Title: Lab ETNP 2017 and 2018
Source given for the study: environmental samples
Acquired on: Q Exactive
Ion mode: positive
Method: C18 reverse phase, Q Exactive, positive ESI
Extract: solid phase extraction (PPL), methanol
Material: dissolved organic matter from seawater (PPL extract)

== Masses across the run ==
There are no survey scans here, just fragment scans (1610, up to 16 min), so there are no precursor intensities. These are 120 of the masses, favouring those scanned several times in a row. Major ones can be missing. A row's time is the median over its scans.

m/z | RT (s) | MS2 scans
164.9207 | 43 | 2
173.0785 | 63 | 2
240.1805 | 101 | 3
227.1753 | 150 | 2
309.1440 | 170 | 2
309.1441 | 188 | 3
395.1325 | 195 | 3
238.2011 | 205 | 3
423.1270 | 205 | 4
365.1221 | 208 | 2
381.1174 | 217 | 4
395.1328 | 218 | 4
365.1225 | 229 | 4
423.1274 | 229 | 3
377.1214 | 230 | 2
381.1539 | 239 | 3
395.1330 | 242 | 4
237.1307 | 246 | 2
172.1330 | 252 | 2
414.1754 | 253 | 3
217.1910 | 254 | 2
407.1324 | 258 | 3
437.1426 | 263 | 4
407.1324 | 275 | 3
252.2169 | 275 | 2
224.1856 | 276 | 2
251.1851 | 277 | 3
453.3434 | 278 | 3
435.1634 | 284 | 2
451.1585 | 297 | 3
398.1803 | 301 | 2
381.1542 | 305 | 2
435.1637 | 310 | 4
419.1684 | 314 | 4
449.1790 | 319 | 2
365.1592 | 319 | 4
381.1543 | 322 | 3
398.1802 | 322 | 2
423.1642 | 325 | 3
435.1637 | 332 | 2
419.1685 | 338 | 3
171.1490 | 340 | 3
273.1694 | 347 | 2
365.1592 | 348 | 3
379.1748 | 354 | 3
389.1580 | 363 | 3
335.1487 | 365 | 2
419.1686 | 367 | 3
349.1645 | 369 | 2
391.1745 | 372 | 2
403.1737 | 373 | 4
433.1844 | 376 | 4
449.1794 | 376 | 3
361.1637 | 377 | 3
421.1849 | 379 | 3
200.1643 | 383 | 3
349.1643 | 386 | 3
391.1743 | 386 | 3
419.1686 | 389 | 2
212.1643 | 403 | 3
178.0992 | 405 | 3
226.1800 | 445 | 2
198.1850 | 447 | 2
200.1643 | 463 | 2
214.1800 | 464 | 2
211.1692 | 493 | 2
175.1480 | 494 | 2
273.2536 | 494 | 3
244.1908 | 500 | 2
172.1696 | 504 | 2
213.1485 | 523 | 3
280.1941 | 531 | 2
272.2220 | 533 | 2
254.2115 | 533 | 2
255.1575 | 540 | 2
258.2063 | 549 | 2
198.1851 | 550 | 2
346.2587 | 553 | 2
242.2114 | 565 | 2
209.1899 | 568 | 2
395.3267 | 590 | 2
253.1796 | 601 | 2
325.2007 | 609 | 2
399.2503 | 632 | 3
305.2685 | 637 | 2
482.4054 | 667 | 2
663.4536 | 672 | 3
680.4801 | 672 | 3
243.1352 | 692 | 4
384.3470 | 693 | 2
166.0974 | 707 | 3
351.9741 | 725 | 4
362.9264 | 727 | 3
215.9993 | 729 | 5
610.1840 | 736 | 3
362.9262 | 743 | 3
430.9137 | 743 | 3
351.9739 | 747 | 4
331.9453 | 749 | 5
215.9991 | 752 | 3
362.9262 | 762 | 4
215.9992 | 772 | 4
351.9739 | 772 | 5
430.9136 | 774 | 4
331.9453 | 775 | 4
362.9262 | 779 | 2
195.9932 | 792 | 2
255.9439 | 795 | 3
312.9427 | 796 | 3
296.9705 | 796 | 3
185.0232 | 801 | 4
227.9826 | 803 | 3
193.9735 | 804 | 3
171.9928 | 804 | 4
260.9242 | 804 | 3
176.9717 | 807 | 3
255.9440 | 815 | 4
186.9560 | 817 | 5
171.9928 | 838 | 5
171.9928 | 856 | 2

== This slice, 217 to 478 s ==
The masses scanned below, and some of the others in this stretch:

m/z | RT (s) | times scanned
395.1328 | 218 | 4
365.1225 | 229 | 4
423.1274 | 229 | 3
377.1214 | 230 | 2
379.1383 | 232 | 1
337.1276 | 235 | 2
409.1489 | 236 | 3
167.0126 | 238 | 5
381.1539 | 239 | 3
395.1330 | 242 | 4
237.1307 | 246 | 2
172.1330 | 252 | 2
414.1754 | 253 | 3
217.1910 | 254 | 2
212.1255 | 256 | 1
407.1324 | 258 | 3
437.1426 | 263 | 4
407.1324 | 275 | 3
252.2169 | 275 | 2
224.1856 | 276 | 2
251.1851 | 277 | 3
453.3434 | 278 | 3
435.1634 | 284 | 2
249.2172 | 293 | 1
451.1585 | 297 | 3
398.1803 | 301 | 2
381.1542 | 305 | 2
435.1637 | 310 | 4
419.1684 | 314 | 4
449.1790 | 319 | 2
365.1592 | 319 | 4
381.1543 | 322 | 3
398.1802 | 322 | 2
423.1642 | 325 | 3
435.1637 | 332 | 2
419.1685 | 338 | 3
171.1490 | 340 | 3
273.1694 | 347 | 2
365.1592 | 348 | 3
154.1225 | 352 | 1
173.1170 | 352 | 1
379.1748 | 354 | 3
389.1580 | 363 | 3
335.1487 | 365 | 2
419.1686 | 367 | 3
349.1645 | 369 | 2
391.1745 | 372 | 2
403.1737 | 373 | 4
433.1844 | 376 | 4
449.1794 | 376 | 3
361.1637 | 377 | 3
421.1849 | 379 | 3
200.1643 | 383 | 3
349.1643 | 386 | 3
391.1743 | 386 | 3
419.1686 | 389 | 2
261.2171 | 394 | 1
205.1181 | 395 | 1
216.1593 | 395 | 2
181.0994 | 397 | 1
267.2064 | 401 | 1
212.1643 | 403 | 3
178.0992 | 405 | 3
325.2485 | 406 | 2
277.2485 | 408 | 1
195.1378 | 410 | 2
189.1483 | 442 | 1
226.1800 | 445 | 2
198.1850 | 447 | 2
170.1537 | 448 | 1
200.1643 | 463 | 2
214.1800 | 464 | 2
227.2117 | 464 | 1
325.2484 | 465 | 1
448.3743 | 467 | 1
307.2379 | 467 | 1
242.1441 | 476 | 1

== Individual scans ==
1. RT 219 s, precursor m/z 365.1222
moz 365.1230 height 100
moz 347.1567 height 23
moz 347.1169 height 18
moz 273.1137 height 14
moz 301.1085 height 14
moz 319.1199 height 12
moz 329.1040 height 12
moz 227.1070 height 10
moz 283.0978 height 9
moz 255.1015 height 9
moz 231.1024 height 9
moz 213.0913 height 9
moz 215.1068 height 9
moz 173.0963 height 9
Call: Ion formula probably C18H21O8+. Confidence 0.85.
Peak formulas, by exact mass: m/z 173.0963 C12H13O+; m/z 213.0913 C14H13O2+; m/z 215.1068 C14H15O2+; m/z 227.1070 C15H15O2+; m/z 231.1024 C14H15O3+; m/z 255.1015 C16H15O3+; m/z 365.1230 C18H21O8+ (precursor)

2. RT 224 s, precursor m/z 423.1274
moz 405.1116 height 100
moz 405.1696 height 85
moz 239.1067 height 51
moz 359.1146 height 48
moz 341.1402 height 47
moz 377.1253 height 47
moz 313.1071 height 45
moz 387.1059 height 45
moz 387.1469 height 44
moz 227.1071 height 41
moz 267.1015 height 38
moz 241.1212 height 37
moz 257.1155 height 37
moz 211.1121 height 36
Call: Precursor loses 2 H2O to 387.1059.

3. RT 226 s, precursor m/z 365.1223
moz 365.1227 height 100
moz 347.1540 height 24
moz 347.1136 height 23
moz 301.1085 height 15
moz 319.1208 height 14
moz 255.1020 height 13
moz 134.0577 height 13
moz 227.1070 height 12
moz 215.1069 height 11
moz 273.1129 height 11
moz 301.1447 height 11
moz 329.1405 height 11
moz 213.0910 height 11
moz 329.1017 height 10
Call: Ion formula probably C18H21O8+. Confidence 0.85.
Peak formulas, by exact mass: m/z 213.0910 C14H13O2+; m/z 215.1069 C14H15O2+; m/z 227.1070 C15H15O2+; m/z 255.1020 C16H15O3+; m/z 273.1129 C16H17O4+ loss of C2H4O4; m/z 329.1017 C18H17O6+ loss of 2 H2O; m/z 347.1136 C18H19O7+ loss of H2O; m/z 365.1227 C18H21O8+ (precursor)

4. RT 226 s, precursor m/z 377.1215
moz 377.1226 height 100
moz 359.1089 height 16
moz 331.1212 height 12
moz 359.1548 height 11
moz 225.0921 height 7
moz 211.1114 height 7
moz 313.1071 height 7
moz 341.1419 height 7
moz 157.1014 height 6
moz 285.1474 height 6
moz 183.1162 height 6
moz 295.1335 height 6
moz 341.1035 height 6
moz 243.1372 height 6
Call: Low-mass fragments fit 157.1014 C12H13+.

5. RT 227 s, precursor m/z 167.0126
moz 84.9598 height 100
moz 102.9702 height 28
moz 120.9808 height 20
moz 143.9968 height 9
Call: Reads as inorganic or metal-containing ion. Confidence 0.80.

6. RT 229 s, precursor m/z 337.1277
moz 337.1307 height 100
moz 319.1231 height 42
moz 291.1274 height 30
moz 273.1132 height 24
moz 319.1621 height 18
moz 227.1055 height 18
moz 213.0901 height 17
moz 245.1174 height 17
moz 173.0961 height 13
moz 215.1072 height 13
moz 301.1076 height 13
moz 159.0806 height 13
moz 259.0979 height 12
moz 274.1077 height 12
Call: Precursor loses 2 H2O to 301.1076.

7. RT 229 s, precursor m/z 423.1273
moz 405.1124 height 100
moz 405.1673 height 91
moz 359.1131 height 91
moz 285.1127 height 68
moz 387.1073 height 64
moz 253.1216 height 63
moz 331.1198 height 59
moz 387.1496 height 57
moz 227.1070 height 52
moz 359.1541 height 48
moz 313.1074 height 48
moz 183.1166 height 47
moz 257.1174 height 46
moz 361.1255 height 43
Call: Precursor loses 2 H2O to 387.1073.

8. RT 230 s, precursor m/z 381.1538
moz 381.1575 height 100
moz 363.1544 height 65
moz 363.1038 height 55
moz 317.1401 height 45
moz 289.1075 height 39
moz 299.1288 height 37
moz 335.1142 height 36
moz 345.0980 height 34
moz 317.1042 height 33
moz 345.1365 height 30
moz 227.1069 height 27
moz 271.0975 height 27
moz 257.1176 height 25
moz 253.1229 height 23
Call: No annotation.

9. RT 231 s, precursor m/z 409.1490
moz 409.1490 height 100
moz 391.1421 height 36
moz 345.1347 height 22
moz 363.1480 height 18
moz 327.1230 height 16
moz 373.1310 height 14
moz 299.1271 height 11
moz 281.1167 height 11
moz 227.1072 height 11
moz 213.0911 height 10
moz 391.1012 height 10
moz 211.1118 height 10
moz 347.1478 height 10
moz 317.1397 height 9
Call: Ion C20H25O9+, likely [M+H]+ of C20H24O9; structure open. Confidence 0.95.
Peak formulas, by exact mass: m/z 211.1118 C15H15O+; m/z 213.0911 C14H13O2+; m/z 227.1072 C15H15O2+; m/z 281.1167 C18H17O3+; m/z 299.1271 C18H19O4+; m/z 327.1230 C19H19O5+; m/z 347.1478 C19H23O6+ loss of CH2O3; m/z 409.1490 C20H25O9+ (precursor)

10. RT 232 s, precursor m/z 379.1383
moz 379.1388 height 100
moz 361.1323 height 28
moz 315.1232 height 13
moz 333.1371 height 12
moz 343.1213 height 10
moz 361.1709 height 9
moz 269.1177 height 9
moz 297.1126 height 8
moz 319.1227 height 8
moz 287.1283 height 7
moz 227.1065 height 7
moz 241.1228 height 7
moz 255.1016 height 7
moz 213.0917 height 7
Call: Ion C19H23O8+, likely [M+H]+ of C19H22O8; structure open. Confidence 0.83.
Peak formulas, by exact mass: m/z 213.0917 C14H13O2+; m/z 227.1065 C15H15O2+; m/z 241.1228 C16H17O2+; m/z 255.1016 C16H15O3+; m/z 269.1177 C17H17O3+; m/z 287.1283 C17H19O4+ loss of C2H4O4; m/z 297.1126 C18H17O4+; m/z 315.1232 C18H19O5+ loss of CH2O2 + H2O; m/z 379.1388 C19H23O8+ (precursor)

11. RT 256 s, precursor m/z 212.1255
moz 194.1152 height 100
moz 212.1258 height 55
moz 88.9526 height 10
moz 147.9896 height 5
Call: Ion formula probably C9H19NNaO3+. Confidence 0.73.
Peak formulas, by exact mass: m/z 194.1152 C9H17NNaO2+ loss of H2O; m/z 212.1258 C9H19NNaO3+ (precursor)

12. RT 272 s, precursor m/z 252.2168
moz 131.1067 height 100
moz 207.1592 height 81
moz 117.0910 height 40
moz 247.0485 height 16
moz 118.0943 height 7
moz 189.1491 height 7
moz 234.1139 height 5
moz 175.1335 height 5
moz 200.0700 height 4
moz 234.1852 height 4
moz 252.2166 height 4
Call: Ion C12H30NO4+, likely [M+NH4]+ of C12H26O4; structure open. Confidence 0.91. Class: Organooxygen compounds.
Peak formulas, by exact mass: m/z 117.0910 C6H13O2+; m/z 131.1067 C7H15O2+; m/z 175.1335 C9H19O3+; m/z 189.1491 C10H21O3+; m/z 207.1592 C10H23O4+ loss of C2H7N; m/z 252.2166 C12H30NO4+ (precursor)

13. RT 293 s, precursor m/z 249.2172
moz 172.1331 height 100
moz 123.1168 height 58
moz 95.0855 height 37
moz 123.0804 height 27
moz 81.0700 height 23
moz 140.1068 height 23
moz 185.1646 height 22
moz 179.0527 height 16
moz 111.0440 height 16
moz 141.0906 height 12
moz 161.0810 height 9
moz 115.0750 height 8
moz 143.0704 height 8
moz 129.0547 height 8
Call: Tentative formulas, best first: C12H29N2O3+, score 0.28.

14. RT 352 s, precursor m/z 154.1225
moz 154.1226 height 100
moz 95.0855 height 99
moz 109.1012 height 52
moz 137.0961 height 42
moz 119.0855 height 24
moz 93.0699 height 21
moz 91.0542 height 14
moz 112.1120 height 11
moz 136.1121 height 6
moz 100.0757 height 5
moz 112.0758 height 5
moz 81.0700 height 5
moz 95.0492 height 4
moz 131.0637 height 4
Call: Composition C9H16NO+; not identified further. Confidence 1.00.
Peak formulas, by exact mass: m/z 81.0700 C6H9+ loss of C3H7NO; m/z 91.0542 C7H7+; m/z 93.0699 C7H9+ loss of C2H7NO; m/z 95.0492 C6H7O+ loss of C3H9N; m/z 95.0855 C7H11+ loss of C2H5NO; m/z 100.0757 C5H10NO+ loss of C4H6; m/z 109.1012 C8H13+ loss of CH3NO; m/z 112.0758 C6H10NO+ loss of C3H6; m/z 112.1120 C7H14N+ loss of C2H2O; m/z 119.0855 C9H11+ loss of H2O + NH3; m/z 136.1121 C9H14N+ loss of H2O; m/z 137.0961 C9H13O+ loss of NH3; m/z 154.1226 C9H16NO+ (precursor)

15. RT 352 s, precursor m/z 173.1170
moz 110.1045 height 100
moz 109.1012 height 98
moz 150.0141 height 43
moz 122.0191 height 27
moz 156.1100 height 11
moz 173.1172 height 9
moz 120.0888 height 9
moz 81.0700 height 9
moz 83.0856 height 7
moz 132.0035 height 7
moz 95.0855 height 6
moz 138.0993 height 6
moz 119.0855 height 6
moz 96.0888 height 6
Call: Composition C9H17O3+; not identified further. This ion alone may not settle the call. Much of the strong signal is not assigned to this ion.

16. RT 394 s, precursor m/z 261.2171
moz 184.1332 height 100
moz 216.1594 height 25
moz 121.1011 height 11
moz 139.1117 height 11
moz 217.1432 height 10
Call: Composition C13H29N2O3+; not identified further. This ion alone may not settle the call. Confidence 0.92.
Peak formulas, by exact mass: m/z 121.1011 C9H13+; m/z 139.1117 C9H15O+; m/z 184.1332 C10H18NO2+; m/z 216.1594 C11H22NO3+ loss of C2H7N

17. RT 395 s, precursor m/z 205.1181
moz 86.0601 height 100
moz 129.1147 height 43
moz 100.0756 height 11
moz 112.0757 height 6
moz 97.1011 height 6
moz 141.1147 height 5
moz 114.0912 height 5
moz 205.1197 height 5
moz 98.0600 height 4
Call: Ion C8H17N2O4+, likely [M+H]+ of C8H16N2O4; structure open. Confidence 0.93.
Possible structures for C8H16N2O4 [M+H]+ (probability): (8-amino-8-oxooctyl) nitrate, NC(=O)CCCCCCCO[N+](=O)[O-] 13%; something else 87%
Peak formulas, by exact mass: m/z 86.0601 C4H8NO+; m/z 97.1011 C7H13+; m/z 98.0600 C5H8NO+; m/z 100.0756 C5H10NO+; m/z 112.0757 C6H10NO+ loss of C2H7NO3; m/z 114.0912 C6H12NO+ loss of C2H5NO3; m/z 205.1197 C8H17N2O4+ (precursor)

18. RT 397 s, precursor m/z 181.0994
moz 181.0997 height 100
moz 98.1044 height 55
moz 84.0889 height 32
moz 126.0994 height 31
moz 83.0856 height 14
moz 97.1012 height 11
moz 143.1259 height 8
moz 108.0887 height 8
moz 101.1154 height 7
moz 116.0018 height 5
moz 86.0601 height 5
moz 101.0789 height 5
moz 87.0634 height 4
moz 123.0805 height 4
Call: No confident match or formula.

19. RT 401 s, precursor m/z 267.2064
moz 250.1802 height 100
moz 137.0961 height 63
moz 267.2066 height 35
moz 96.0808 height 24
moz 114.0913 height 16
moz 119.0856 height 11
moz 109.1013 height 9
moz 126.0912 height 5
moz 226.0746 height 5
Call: Composition C15H27N2O2+; not identified further. Confidence 0.99.
Peak formulas, by exact mass: m/z 96.0808 C6H10N+; m/z 109.1013 C8H13+; m/z 114.0913 C6H12NO+; m/z 119.0856 C9H11+; m/z 126.0912 C7H12NO+; m/z 137.0961 C9H13O+; m/z 250.1802 C15H24NO2+ loss of NH3; m/z 267.2066 C15H27N2O2+ (precursor)

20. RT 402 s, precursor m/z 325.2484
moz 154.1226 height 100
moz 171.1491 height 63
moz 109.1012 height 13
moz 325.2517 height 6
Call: Ion C18H33N2O3+, likely [M+H]+ of C18H32N2O3; structure open. Confidence 0.83.
Peak formulas, by exact mass: m/z 109.1012 C8H13+; m/z 154.1226 C9H16NO+; m/z 171.1491 C9H19N2O+; m/z 325.2517 C18H33N2O3+ (precursor)

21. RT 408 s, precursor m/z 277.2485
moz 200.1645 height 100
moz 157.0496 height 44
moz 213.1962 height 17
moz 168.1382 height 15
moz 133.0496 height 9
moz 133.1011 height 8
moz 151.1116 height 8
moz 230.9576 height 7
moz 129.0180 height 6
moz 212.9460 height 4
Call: No confident match or formula.

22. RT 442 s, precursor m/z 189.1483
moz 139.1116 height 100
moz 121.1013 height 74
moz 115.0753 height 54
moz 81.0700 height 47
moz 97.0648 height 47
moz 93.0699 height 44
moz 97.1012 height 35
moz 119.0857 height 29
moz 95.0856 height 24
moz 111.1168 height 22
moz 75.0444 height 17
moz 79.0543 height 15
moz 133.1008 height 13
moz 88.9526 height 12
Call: Ion C10H21O3+, likely [M+H]+ of C10H20O3; structure open. Confidence 0.98.
Possible structures for C10H20O3 [M+H]+ (probability): methyl (3r)-3-hydroxynonanoate, CCCCCCC(O)CC(=O)OC 15%; something else 85%
Peak formulas, by exact mass: m/z 75.0444 C3H7O2+; m/z 79.0543 C6H7+; m/z 81.0700 C6H9+; m/z 93.0699 C7H9+; m/z 95.0856 C7H11+; m/z 97.0648 C6H9O+; m/z 97.1012 C7H13+ loss of C3H8O3; m/z 111.1168 C8H15+ loss of C2H6O3; m/z 115.0753 C6H11O2+ loss of C4H10O; m/z 119.0857 C9H11+; m/z 121.1013 C9H13+; m/z 139.1116 C9H15O+

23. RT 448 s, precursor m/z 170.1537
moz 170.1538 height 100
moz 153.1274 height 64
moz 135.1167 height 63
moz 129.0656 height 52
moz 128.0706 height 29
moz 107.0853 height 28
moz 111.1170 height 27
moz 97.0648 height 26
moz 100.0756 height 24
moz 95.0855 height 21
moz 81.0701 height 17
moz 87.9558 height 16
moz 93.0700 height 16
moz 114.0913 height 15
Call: Composition C10H20NO+; not identified further. Confidence 1.00.
Peak formulas, by exact mass: m/z 81.0701 C6H9+ loss of C4H11NO; m/z 93.0700 C7H9+; m/z 95.0855 C7H11+ loss of C3H9NO; m/z 97.0648 C6H9O+ loss of C4H11N; m/z 100.0756 C5H10NO+ loss of C5H10; m/z 107.0853 C8H11+; m/z 111.1170 C8H15+ loss of C2H5NO; m/z 114.0913 C6H12NO+ loss of C4H8; m/z 135.1167 C10H15+ loss of H2O + NH3; m/z 153.1274 C10H17O+ loss of NH3; m/z 170.1538 C10H20NO+ (precursor)

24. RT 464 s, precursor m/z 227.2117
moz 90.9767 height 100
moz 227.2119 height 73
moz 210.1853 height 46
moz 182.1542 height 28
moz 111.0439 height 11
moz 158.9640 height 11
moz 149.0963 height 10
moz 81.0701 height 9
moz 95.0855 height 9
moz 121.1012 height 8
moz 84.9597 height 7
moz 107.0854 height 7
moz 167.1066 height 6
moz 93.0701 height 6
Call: Ion C13H27N2O+, likely [M+H]+ of C13H26N2O; structure open.

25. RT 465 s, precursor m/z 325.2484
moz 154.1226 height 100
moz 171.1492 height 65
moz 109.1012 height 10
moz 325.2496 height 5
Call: Ion C18H33N2O3+, likely [M+H]+ of C18H32N2O3; structure open. Confidence 0.85.
Peak formulas, by exact mass: m/z 109.1012 C8H13+; m/z 154.1226 C9H16NO+; m/z 171.1492 C9H19N2O+; m/z 325.2496 C18H33N2O3+ (precursor)

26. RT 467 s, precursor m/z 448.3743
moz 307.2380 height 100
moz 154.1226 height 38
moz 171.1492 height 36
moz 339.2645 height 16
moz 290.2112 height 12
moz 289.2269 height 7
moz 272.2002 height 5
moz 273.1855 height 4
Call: Low-mass fragments fit 171.1492 C9H19N2O+, 154.1226 C9H16NO+.

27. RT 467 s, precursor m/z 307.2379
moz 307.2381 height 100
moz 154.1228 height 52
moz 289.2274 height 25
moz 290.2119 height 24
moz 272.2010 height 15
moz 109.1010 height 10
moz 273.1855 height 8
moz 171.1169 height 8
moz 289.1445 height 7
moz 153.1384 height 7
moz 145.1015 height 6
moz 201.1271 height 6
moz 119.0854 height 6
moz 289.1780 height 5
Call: Composition C18H31N2O2+; not identified further. Confidence 0.99.
Peak formulas, by exact mass: m/z 109.1010 C8H13+; m/z 119.0854 C9H11+; m/z 145.1015 C11H13+; m/z 153.1384 C9H17N2+; m/z 154.1228 C9H16NO+; m/z 272.2010 C18H26NO+ loss of H2O + NH3; m/z 289.2274 C18H29N2O+ loss of H2O; m/z 290.2119 C18H28NO2+ loss of NH3; m/z 307.2381 C18H31N2O2+ (precursor)

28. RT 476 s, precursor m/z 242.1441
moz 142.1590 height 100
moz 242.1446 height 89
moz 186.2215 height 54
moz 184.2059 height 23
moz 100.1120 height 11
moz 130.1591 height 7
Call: No annotation.

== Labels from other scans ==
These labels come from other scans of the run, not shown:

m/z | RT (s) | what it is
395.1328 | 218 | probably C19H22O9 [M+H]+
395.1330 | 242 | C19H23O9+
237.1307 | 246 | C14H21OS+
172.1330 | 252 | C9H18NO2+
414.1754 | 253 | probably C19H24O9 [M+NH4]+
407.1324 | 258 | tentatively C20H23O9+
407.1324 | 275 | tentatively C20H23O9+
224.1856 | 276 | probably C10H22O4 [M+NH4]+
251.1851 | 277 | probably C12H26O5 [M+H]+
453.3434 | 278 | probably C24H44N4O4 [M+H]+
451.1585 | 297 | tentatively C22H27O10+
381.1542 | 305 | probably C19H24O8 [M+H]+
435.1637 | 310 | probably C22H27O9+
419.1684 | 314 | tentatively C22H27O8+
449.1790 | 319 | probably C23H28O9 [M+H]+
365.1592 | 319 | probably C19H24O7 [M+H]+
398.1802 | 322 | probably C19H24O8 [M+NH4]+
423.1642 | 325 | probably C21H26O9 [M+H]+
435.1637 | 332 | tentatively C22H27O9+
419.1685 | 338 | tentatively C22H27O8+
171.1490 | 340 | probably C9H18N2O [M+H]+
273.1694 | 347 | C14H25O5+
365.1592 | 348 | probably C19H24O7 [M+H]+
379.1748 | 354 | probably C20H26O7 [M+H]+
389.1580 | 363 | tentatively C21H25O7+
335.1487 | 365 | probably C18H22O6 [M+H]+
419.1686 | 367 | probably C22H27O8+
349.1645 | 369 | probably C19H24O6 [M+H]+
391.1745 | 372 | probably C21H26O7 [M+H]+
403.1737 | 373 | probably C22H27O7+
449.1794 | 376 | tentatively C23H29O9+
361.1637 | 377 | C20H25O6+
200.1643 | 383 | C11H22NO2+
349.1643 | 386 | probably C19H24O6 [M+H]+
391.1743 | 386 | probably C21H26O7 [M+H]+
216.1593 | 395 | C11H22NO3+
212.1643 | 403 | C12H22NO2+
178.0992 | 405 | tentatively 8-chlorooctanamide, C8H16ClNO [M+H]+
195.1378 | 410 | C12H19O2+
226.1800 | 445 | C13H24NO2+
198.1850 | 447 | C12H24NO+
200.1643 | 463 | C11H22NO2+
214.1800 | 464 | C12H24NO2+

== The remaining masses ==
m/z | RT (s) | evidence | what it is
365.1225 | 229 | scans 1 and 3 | tentatively C18H21O8+
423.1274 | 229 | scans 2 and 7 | unassigned
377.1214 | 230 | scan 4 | unassigned
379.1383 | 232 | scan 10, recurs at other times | probably C19H22O8 [M+H]+ (perhaps background, or a peak's tail)
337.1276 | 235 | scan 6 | unassigned
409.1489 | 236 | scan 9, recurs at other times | probably C20H24O9 [M+H]+ (perhaps background, or a peak's tail)
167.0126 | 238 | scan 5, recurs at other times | probably an inorganic or metal-containing ion (perhaps background, or a peak's tail)
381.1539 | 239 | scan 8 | unassigned
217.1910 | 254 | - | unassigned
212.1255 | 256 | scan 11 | tentatively C9H19NNaO3+
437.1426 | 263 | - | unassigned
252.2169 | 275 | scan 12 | probably C12H26O4 [M+NH4]+
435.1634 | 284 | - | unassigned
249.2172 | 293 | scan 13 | unassigned
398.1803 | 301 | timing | probably [M+NH4]+ of the molecule that gives 381.1542 (C19H24O8)
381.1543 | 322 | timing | probably [M+H]+ of the molecule that gives 398.1802 (C19H24O8)
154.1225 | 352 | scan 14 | C9H16NO+
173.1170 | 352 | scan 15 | probably C9H17O3+ (the spectrum may be mixed)
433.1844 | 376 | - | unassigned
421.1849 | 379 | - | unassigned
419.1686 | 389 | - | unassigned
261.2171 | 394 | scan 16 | probably C13H29N2O3+
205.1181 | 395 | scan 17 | probably C8H16N2O4 [M+H]+
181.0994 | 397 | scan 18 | unassigned
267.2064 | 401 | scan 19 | C15H27N2O2+
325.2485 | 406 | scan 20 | probably C18H32N2O3 [M+H]+
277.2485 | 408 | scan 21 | unassigned
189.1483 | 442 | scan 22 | probably C10H20O3 [M+H]+
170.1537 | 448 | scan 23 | C10H20NO+
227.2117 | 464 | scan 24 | probably C13H26N2O [M+H]+
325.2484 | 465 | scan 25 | probably C18H32N2O3 [M+H]+
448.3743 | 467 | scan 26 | unassigned
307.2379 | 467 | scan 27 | C18H31N2O2+
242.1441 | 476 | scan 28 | unassigned

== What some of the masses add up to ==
- At 305 s, 2 masses probably come from one molecule, C19H24O8: 381.1542 [M+H]+ and 398.1803 [M+NH4]+.
- At 322 s, 2 masses probably come from one molecule, C19H24O8: 398.1802 [M+NH4]+ and 381.1543 [M+H]+.